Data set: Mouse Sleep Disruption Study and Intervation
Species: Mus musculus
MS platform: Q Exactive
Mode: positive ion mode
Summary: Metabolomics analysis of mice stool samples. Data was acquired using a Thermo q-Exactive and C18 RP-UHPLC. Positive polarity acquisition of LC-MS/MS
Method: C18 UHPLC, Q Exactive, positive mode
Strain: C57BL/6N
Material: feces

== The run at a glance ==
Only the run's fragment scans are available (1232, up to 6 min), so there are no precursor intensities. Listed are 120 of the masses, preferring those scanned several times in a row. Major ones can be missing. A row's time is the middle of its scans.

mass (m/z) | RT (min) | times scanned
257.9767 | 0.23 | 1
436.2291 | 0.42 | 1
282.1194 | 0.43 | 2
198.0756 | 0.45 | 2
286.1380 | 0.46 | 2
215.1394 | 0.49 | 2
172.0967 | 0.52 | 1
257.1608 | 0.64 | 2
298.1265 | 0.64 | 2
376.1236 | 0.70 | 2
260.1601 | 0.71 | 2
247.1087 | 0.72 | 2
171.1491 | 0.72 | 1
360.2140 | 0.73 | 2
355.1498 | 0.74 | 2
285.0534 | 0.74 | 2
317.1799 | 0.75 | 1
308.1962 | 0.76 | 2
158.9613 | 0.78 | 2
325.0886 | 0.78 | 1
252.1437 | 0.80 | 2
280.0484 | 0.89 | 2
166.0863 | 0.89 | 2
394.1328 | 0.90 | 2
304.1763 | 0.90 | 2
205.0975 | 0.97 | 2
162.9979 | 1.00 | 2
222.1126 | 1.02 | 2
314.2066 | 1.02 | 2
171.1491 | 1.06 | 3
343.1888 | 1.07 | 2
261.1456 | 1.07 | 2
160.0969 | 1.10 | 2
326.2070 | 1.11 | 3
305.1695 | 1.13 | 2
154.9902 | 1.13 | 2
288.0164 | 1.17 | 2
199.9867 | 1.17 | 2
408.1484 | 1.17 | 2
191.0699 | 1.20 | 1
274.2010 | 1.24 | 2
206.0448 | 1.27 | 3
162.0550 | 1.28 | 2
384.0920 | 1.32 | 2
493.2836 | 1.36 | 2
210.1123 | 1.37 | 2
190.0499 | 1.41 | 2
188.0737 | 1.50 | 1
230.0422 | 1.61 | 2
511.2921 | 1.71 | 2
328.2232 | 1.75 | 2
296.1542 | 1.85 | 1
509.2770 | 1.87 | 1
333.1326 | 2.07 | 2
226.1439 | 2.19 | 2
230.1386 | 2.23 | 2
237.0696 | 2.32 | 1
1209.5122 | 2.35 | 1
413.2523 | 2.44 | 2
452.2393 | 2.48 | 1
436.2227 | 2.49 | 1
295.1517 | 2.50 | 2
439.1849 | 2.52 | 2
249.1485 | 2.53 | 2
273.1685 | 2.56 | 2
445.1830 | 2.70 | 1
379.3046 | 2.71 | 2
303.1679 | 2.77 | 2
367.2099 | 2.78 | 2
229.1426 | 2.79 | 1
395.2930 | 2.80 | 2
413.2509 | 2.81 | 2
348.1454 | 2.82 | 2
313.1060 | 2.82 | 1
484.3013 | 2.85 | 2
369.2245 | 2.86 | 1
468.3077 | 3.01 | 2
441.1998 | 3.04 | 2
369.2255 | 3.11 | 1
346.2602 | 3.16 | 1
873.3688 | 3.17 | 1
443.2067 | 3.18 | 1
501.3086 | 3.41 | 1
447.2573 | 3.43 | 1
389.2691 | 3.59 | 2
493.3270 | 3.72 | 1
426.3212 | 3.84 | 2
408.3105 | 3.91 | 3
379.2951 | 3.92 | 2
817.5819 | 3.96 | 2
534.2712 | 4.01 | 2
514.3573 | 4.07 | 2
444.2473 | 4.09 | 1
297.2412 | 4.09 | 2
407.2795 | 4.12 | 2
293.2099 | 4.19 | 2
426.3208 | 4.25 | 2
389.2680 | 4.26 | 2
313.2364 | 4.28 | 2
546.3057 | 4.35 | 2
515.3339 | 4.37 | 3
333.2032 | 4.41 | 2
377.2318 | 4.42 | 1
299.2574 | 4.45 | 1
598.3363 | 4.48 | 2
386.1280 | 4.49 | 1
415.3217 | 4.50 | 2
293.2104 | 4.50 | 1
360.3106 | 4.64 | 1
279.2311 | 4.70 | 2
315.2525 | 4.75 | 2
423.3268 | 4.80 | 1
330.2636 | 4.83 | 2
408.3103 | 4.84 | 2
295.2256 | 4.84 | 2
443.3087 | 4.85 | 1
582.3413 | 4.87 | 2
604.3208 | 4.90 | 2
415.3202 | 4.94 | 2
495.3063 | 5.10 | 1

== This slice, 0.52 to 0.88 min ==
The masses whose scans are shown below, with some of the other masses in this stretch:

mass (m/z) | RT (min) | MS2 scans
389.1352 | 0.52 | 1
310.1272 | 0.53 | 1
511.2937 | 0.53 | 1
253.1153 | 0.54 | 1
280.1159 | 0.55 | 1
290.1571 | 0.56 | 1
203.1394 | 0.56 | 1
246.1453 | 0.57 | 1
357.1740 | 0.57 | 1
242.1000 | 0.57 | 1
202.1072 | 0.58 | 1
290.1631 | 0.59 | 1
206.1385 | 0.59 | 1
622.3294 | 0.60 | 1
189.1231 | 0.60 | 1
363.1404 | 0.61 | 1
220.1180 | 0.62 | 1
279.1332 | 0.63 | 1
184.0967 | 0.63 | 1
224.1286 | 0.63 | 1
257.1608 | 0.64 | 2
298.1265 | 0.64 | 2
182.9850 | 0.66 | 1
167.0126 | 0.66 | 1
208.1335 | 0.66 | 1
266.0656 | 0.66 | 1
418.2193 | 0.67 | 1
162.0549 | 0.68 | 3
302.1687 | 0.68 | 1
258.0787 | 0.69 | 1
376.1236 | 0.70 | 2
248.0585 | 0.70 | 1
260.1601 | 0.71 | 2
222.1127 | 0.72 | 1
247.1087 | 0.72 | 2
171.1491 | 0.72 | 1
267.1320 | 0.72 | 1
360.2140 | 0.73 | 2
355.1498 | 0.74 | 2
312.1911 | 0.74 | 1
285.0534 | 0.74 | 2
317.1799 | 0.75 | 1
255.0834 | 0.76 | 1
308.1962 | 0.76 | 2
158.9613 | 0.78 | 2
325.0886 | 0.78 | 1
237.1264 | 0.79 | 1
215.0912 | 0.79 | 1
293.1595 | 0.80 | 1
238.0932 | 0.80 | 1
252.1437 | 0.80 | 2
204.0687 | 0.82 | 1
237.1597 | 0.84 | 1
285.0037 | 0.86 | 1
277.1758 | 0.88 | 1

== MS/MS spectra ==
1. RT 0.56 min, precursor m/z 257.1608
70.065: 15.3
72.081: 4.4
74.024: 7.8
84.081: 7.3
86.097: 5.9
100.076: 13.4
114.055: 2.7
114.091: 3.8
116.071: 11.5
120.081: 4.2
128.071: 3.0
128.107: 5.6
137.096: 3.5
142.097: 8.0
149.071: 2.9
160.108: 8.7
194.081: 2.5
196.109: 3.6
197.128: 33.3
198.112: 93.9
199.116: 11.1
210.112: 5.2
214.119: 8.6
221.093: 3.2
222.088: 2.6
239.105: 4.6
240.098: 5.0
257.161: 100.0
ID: Likely formula C11H20N4O3 ([M+H]+, ion C11H21N4O3+).
Possible structures for C11H20N4O3 [M+H]+ (probability): N=C(N)NCCCCC(=O)N1CCCC1C(=O)O (in silico), p=0.20; none of these, p=0.80
Annotated peaks: 70.065: C4H8N+; 72.081: C4H10N+; 74.024: C2H4NO2+; 84.081: C5H10N+; 86.097: C5H12N+; 100.076: C5H10NO+; 116.071: C5H10NO2+; 120.081: C8H10N+; 128.107: C7H14NO+; 142.097: C6H12N3O+; 160.108: C6H14N3O2+; 197.128: C10H17N2O2+; 198.112: C10H16NO3+; 214.119: C9H16N3O3+; 257.161: C11H21N4O3+ precursor

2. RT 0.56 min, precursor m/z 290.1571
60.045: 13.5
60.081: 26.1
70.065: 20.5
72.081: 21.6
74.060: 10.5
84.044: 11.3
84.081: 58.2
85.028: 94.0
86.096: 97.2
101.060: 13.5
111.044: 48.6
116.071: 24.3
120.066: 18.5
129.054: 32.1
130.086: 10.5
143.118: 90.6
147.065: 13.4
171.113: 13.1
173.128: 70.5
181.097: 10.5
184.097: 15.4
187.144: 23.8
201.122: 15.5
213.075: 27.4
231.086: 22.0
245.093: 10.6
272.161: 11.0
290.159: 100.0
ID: Likely formula C13H23NO6 ([M+H]+, ion C13H24NO6+).
Annotated peaks: 60.045: C2H6NO+; 60.081: C3H10N+; 70.065: C4H8N+; 72.081: C4H10N+; 74.060: C3H8NO+; 84.044: C4H6NO+; 84.081: C5H10N+; 85.028: C4H5O2+; 86.096: C5H12N+; 101.060: C5H9O2+; 111.044: C6H7O2+; 116.071: C5H10NO2+; 120.066: C4H10NO3+; 129.054: C6H9O3+; 130.086: C6H12NO2+; 147.065: C6H11O4+; 184.097: C9H14NO3+; 213.075: C10H13O5+; 231.086: C10H15O6+; 290.159: C13H24NO6+ precursor

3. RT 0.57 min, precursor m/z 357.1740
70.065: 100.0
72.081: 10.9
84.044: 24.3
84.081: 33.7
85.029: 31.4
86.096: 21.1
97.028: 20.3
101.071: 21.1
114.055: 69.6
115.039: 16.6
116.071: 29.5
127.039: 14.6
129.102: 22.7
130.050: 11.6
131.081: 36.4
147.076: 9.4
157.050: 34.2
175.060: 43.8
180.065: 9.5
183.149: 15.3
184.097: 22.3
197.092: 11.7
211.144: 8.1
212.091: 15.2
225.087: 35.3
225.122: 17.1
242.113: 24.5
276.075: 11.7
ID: Small ions: 147.076 C5H11N2O3+, 131.081 C5H11N2O2+, 130.050 C5H8NO3+, 116.071 C5H10NO2+, 115.039 C5H7O3+, 114.055 C5H8NO2+, 101.071 C4H9N2O+, 86.096 C5H12N+, 85.029 C4H5O2+, 84.081 C5H10N+, 84.044 C4H6NO+, 72.081 C4H10N+, 70.065 C4H8N+.

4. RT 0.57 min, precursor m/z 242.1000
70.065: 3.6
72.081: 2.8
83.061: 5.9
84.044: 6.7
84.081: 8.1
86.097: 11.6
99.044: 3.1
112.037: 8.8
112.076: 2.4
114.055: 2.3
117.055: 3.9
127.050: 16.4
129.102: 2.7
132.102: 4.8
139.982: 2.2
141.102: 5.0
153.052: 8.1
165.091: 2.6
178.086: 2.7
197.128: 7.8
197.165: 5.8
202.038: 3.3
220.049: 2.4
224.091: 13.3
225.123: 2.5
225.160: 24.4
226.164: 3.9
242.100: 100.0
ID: Composition C9H17NNaO5+; not identified further.

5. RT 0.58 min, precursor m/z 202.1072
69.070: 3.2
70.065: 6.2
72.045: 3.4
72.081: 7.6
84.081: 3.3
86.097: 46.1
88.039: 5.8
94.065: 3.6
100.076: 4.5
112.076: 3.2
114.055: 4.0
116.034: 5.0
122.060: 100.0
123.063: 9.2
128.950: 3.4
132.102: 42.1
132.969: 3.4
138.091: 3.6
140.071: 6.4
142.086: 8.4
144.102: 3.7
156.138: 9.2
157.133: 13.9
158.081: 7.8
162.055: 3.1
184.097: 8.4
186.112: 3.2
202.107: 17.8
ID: Composition C9H16NO4+; not identified further.
Annotated peaks: 70.065: C4H8N+; 72.081: C4H10N+; 86.097: C5H12N+; 88.039: C3H6NO2+; 100.076: C5H10NO+; 116.034: C4H6NO3+; 122.060: C7H8NO+; 132.102: C6H14NO2+; 140.071: C7H10NO2+; 142.086: C7H12NO2+; 158.081: C7H12NO3+; 184.097: C9H14NO3+; 202.107: C9H16NO4+ precursor

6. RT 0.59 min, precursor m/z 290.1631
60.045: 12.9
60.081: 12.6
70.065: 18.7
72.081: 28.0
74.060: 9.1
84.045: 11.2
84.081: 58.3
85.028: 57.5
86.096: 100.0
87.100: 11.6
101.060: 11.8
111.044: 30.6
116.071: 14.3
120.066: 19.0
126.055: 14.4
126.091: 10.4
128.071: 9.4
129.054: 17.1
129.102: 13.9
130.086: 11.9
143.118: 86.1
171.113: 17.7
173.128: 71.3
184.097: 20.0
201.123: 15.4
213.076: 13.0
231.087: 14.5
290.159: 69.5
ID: Small ions: 128.071 C6H10NO2+, 116.071 C5H10NO2+, 101.060 C5H9O2+, 86.096 C5H12N+, 85.028 C4H5O2+, 84.081 C5H10N+, 84.045 C4H6NO+, 74.060 C3H8NO+, 72.081 C4H10N+, 70.065 C4H8N+, 60.081 C3H10N+, 60.045 C2H6NO+.

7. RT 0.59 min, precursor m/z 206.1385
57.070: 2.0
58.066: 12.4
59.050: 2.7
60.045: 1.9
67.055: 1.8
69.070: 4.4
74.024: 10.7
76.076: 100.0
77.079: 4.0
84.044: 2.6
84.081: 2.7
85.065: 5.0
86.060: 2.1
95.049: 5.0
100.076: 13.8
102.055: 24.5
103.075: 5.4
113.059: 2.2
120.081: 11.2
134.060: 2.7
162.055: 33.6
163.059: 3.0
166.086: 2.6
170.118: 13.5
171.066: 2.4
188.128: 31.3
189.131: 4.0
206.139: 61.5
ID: Likely Dexpanthenol, CC(C)(CO)C(O)C(=O)NCCCO (C9H19NO4, [M+H]+). Likely class: Fatty Acyls.
Possible structures for C9H19NO4 [M+H]+ (probability): Dexpanthenol, CC(C)(CO)C(O)C(=O)NCCCO, p=0.79; none of these, p=0.21
Annotated peaks: 58.066: C3H8N+; 69.070: C5H9+; 74.024: C2H4NO2+; 76.076: C3H10NO+; 85.065: C5H9O+; 95.049: C6H7O+; 100.076: C5H10NO+; 102.055: C4H8NO2+ from *C(=O)NCCCO; 103.075: C5H11O2+ from *C(O)C(C)(C)CO; 120.081: C8H10N+; 170.118: C9H16NO2+; 188.128: C9H18NO3+; 206.139: C9H20NO4+ precursor

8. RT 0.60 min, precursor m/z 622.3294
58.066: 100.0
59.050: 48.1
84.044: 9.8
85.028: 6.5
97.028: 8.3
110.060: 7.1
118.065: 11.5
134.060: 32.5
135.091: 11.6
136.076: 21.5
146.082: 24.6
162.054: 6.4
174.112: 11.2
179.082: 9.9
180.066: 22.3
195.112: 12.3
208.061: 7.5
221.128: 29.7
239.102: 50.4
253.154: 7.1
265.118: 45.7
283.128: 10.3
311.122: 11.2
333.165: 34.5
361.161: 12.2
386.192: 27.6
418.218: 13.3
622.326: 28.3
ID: Small ions: 146.082 C6H12NO3+, 135.091 C8H11N2+, 118.065 C8H8N+, 85.028 C4H5O2+, 84.044 C4H6NO+, 59.050 C3H7O+, 58.066 C3H8N+.

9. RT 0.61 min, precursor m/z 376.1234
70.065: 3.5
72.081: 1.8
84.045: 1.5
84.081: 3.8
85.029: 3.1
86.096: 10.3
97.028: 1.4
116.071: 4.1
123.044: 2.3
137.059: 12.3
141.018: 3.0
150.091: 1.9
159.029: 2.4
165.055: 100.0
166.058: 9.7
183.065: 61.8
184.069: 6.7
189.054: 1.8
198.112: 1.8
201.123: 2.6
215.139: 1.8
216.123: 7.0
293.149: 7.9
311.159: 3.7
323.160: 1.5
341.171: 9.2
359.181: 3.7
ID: Likely formula C15H18O10 ([M+NH4]+, ion C15H22NO10+). Likely class: Organooxygen compounds.
Possible structures for C15H18O10 [M+NH4]+ (probability): O=C(O)CCc1cc(O)cc(OC2OC(C(=O)O)C(O)C(O)C2O)c1, p=0.08; O=C(CCc1cc(O)cc(O)c1)OC1OC(C(=O)O)C(O)C(O)C1O (in silico), p=0.03; none of these, p=0.89
Annotated peaks: 137.059: C8H9O2+; 165.055: C9H9O3+; 183.065: C9H11O4+; 216.123: C10H18NO4+

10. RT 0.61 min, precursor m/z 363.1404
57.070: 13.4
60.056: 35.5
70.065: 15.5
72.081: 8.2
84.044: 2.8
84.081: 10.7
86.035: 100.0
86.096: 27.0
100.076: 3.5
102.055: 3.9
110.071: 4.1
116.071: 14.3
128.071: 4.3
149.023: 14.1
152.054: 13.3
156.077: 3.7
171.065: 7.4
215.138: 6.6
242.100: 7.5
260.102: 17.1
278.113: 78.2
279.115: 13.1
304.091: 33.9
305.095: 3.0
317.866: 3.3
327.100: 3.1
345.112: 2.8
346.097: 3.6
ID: Small ions: 116.071 C5H10NO2+, 86.096 C5H12N+, 84.081 C5H10N+, 72.081 C4H10N+, 70.065 C4H8N+, 57.070 C4H9+.

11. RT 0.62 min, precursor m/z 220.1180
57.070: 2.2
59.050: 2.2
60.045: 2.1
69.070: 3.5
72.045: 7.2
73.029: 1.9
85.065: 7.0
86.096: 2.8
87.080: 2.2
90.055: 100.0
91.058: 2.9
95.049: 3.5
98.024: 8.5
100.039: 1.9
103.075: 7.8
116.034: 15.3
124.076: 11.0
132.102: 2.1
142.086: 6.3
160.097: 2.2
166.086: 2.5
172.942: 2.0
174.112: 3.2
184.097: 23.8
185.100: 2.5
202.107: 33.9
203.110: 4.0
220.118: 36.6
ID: [M+H]+ of pantothenic acid (C9H17NO5); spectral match. C(O)C(C)(C)C(O)C(=O)NCCC(=O)O. Compound class: Organic oxygen compounds > Organooxygen compounds.
Annotated peaks: 57.070: C4H9+; 59.050: C3H7O+; 69.070: C5H9+; 72.045: C3H6NO+; 73.029: C3H5O2+; 85.065: C5H9O+; 86.096: C5H12N+; 87.080: C5H11O+; 90.055: C3H8NO2+; 95.049: C6H7O+; 98.024: C4H4NO2+; 100.039: C4H6NO2+; 103.075: C5H11O2+ from *C(O)C(C)(C)CO; 116.034: C4H6NO3+ from *C(=O)NCCC(=O)O; 124.076: C7H10NO+; 142.086: C7H12NO2+; 160.097: C7H14NO3+ from *CNC(=O)C(O)C(C)(C)CO; 166.086: C9H12NO2+; 174.112: C8H16NO3+; 184.097: C9H14NO3+; 202.107: C9H16NO4+; 220.118: C9H18NO5+ precursor

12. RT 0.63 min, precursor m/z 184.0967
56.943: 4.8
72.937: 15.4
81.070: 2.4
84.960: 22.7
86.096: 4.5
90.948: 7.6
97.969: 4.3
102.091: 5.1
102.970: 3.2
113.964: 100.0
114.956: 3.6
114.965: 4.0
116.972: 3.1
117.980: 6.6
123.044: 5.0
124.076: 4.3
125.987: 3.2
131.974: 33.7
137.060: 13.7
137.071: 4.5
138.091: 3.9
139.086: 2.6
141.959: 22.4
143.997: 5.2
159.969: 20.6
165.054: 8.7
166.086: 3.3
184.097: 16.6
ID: Tentative composition C9H14NO3+. Possibly formed in the source. Much of the strong signal is not assigned to this ion.

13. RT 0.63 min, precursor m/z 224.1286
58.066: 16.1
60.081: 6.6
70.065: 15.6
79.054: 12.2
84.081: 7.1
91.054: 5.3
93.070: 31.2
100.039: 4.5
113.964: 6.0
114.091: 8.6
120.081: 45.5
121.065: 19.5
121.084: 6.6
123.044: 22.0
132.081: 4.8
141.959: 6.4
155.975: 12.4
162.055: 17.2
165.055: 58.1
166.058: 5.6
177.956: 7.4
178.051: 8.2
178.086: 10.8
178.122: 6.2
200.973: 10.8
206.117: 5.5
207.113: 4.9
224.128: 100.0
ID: Tentative composition C12H18NO3+.
Annotated peaks: 58.066: C3H8N+; 60.081: C3H10N+; 70.065: C4H8N+; 79.054: C6H7+; 84.081: C5H10N+; 91.054: C7H7+; 93.070: C7H9+; 100.039: C4H6NO2+; 114.091: C6H12NO+; 120.081: C8H10N+; 121.065: C8H9O+; 123.044: C7H7O2+; 132.081: C9H10N+; 162.055: C9H8NO2+; 165.055: C9H9O3+; 178.086: C10H12NO2+; 178.122: C11H16NO+; 206.117: C12H16NO2+; 224.128: C12H18NO3+ precursor

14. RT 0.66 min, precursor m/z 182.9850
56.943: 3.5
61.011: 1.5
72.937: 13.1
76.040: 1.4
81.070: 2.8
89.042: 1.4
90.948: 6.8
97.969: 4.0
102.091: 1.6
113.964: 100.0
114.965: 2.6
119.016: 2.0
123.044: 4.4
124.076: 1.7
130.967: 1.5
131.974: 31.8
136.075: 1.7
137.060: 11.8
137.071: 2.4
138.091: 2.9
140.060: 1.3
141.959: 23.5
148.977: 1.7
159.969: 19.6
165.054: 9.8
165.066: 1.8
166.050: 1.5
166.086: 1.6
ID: Reads as inorganic or metal-containing ion.

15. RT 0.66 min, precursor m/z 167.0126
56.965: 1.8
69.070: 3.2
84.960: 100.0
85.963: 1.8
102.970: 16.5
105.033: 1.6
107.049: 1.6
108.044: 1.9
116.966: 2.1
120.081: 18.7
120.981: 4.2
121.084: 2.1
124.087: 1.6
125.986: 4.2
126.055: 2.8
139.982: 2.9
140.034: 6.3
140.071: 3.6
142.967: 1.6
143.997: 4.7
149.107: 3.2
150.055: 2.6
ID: Reads as calcium adduct ion (CaC5H7N2O2+).

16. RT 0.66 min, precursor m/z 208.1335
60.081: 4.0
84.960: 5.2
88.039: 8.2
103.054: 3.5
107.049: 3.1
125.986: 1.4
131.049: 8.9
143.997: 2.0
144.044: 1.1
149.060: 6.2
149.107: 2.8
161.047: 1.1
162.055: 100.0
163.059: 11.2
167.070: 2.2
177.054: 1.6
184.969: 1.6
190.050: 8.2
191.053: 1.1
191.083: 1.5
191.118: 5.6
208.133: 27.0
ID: Composition C12H18NO2+; not identified further. A better scan would help confirm this. Much of the strong signal is not assigned to this ion.

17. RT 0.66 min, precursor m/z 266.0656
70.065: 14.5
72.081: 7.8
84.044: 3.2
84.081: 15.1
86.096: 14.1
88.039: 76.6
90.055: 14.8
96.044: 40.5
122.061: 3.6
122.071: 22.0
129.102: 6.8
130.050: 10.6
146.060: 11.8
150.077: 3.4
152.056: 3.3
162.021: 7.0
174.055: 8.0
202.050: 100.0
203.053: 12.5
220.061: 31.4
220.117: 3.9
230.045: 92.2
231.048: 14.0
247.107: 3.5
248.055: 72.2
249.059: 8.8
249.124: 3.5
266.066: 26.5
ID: Composition C12H12NO6+; not identified further.
Annotated peaks: 70.065: C4H8N+; 88.039: C3H6NO2+; 96.044: C5H6NO+; 130.050: C5H8NO3+; 146.060: C9H8NO+; 174.055: C10H8NO2+; 202.050: C11H8NO3+; 220.061: C11H10NO4+; 230.045: C12H8NO4+; 248.055: C12H10NO5+; 266.066: C12H12NO6+ precursor

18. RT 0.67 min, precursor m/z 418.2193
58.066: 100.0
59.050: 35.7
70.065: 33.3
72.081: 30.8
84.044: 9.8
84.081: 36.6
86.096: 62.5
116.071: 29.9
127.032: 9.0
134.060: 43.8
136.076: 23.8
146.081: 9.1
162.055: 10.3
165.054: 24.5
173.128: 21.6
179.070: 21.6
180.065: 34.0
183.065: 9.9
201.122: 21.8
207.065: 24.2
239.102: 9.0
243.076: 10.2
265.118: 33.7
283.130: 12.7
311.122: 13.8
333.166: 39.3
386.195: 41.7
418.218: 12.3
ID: Small ions: 146.081 C6H12NO3+, 116.071 C5H10NO2+, 86.096 C5H12N+, 84.081 C5H10N+, 84.044 C4H6NO+, 72.081 C4H10N+, 70.065 C4H8N+, 59.050 C3H7O+, 58.066 C3H8N+.

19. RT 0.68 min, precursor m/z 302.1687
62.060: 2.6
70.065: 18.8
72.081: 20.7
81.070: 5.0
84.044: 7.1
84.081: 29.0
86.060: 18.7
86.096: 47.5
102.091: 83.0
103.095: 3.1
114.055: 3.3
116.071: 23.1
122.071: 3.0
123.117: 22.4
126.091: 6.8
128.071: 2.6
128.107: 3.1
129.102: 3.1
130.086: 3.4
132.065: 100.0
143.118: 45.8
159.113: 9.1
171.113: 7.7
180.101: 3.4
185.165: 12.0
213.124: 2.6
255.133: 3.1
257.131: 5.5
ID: Small ions: 132.065 C5H10NO3+, 123.117 C9H15+, 116.071 C5H10NO2+, 86.096 C5H12N+, 86.060 C4H8NO+, 84.081 C5H10N+, 84.044 C4H6NO+, 81.070 C6H9+, 72.081 C4H10N+, 70.065 C4H8N+.

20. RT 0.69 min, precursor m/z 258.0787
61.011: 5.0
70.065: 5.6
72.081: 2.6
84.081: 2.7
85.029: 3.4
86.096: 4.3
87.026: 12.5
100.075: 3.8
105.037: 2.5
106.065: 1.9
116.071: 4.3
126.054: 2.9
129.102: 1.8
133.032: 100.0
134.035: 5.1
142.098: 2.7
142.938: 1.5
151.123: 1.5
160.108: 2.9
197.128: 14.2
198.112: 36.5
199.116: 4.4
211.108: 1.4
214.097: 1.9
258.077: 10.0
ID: Tentative composition C11H16NO4S+. This spectrum alone may not be enough to confirm it.
Annotated peaks: 61.011: C2H5S+; 70.065: C4H8N+; 86.096: C5H12N+; 87.026: C4H7S+; 116.071: C5H10NO2+; 133.032: C5H9O2S+; 198.112: C10H16NO3+; 258.077: C11H16NO4S+ precursor

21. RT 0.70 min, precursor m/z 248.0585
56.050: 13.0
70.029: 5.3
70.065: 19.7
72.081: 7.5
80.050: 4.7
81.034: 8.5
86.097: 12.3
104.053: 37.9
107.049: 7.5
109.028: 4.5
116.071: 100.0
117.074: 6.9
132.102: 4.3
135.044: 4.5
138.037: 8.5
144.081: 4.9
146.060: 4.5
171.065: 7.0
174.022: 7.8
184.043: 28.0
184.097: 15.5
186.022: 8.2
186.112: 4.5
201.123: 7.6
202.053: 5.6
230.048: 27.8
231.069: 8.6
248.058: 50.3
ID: Composition C9H14NO5S+; not identified further. Likely class: Carboxylic acids and derivatives.
Annotated peaks: 56.050: C3H6N+; 70.029: C3H4NO+; 70.065: C4H8N+; 72.081: C4H10N+; 80.050: C5H6N+; 81.034: C5H5O+; 86.097: C5H12N+; 104.053: C4H10NS+; 107.049: C7H7O+; 109.028: C6H5O2+; 116.071: C5H10NO2+; 132.102: C6H14NO2+; 135.044: C8H7O2+; 138.037: C7H8NS+; 146.060: C9H8NO+; 171.065: C8H11O4+; 174.022: C6H8NO3S+; 184.043: C8H10NO2S+; 184.097: C9H14NO3+; 186.022: C7H8NO3S+; 202.053: C8H12NO3S+; 230.048: C9H12NO4S+; 248.058: C9H14NO5S+ precursor

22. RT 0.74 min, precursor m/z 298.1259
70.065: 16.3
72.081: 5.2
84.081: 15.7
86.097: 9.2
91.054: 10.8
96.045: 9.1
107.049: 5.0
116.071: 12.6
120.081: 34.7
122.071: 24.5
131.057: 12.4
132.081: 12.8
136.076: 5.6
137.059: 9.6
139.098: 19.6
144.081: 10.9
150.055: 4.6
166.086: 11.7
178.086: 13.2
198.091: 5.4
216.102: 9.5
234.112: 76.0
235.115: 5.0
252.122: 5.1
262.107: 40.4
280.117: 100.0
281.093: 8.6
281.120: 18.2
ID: Likely formula C14H19NO6 ([M+H]+, ion C14H20NO6+). Likely class: Carboxylic acids and derivatives.
Possible structures for C14H19NO6 [M+H]+ (probability): O=C(O)C(Cc1ccccc1)NCC1(O)OCC(O)C1O, p=0.24; O=C(O)C(Cc1ccccc1)NCC(=O)C(O)C(O)CO, p=0.19; none of these, p=0.57
Annotated peaks: 70.065: C4H8N+; 72.081: C4H10N+; 84.081: C5H10N+; 86.097: C5H12N+; 91.054: C7H7+; 96.045: C5H6NO+; 107.049: C7H7O+; 116.071: C5H10NO2+; 120.081: C8H10N+; 132.081: C9H10N+; 136.076: C8H10NO+; 137.059: C8H9O2+; 144.081: C10H10N+; 150.055: C8H8NO2+; 166.086: C9H12NO2+; 178.086: C10H12NO2+; 198.091: C13H12NO+; 216.102: C13H14NO2+; 234.112: C13H16NO3+; 252.122: C13H18NO4+; 262.107: C14H16NO4+; 280.117: C14H18NO5+

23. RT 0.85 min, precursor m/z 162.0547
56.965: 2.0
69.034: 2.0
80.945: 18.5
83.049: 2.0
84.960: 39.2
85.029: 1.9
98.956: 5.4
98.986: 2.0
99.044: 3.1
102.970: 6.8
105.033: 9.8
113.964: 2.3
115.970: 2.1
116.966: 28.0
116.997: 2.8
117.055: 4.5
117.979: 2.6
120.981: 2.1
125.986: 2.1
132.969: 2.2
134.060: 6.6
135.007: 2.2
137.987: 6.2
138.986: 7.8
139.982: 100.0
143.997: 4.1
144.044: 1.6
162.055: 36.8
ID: Reads as magnesium adduct ion (MgC3H12N3OS+).

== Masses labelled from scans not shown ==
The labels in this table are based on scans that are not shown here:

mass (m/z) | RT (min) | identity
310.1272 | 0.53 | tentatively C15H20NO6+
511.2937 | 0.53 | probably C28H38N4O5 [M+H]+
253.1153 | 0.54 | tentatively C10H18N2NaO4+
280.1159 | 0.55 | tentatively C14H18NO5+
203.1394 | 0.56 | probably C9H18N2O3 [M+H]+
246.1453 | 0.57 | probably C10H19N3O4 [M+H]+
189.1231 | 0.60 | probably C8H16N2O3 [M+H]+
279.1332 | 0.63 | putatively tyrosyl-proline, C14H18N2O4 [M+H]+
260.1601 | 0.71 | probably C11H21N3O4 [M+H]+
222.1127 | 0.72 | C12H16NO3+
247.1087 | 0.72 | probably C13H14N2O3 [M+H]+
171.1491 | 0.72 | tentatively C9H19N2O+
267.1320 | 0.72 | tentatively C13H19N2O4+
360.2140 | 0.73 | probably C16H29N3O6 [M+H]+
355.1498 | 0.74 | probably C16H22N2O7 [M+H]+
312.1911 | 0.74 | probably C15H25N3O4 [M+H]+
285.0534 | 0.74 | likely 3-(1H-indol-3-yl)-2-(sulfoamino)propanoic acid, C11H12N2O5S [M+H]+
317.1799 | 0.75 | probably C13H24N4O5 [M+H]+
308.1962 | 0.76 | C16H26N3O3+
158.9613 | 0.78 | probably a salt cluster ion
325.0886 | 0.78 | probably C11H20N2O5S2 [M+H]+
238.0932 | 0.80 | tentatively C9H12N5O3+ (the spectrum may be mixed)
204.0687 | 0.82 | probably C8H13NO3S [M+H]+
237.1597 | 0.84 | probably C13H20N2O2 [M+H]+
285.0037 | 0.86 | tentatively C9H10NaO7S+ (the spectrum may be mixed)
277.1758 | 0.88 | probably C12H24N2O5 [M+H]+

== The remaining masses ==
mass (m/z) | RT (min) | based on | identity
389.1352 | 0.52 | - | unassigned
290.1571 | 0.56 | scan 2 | probably C13H23NO6 [M+H]+
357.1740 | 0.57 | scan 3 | unassigned
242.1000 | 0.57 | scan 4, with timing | probably [M+Na]+ of the molecule that gives 220.1180 (putatively pantothenic acid)
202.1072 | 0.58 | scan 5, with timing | probably [M+H-H2O]+ of the molecule that gives 220.1180 (putatively pantothenic acid)
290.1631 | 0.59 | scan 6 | unassigned
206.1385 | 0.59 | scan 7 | likely Dexpanthenol, C9H19NO4 [M+H]+
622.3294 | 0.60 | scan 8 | unassigned
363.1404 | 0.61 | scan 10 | unassigned
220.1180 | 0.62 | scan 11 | putatively pantothenic acid, C9H17NO5 [M+H]+
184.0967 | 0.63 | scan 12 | tentatively C9H14NO3+ (the spectrum may be mixed)
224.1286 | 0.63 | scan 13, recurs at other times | tentatively C12H18NO3+ (perhaps background, or a peak's tail)
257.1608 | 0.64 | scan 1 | probably C11H20N4O3 [M+H]+
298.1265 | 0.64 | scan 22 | probably C14H19NO6 [M+H]+
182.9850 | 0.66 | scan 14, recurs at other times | probably an inorganic or metal-containing ion (perhaps background, or a peak's tail)
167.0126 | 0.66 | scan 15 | probably a calcium adduct ion
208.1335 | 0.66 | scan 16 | probably C12H18NO2+ (the spectrum may be mixed)
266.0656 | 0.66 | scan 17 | C12H12NO6+
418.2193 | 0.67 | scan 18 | unassigned
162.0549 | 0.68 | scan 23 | probably a magnesium adduct ion
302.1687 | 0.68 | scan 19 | unassigned
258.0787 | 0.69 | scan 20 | tentatively C11H16NO4S+
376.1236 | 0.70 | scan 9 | probably C15H18O10 [M+NH4]+
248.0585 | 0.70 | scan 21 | C9H14NO5S+
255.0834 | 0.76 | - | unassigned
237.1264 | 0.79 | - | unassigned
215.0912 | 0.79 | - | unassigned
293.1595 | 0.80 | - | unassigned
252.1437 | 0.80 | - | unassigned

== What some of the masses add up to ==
- At 0.62 min, 3 masses probably come from one molecule, putatively pantothenic acid (C9H17NO5): 220.1180 [M+H]+, 242.1000 [M+Na]+ and 202.1072 [M+H-H2O]+.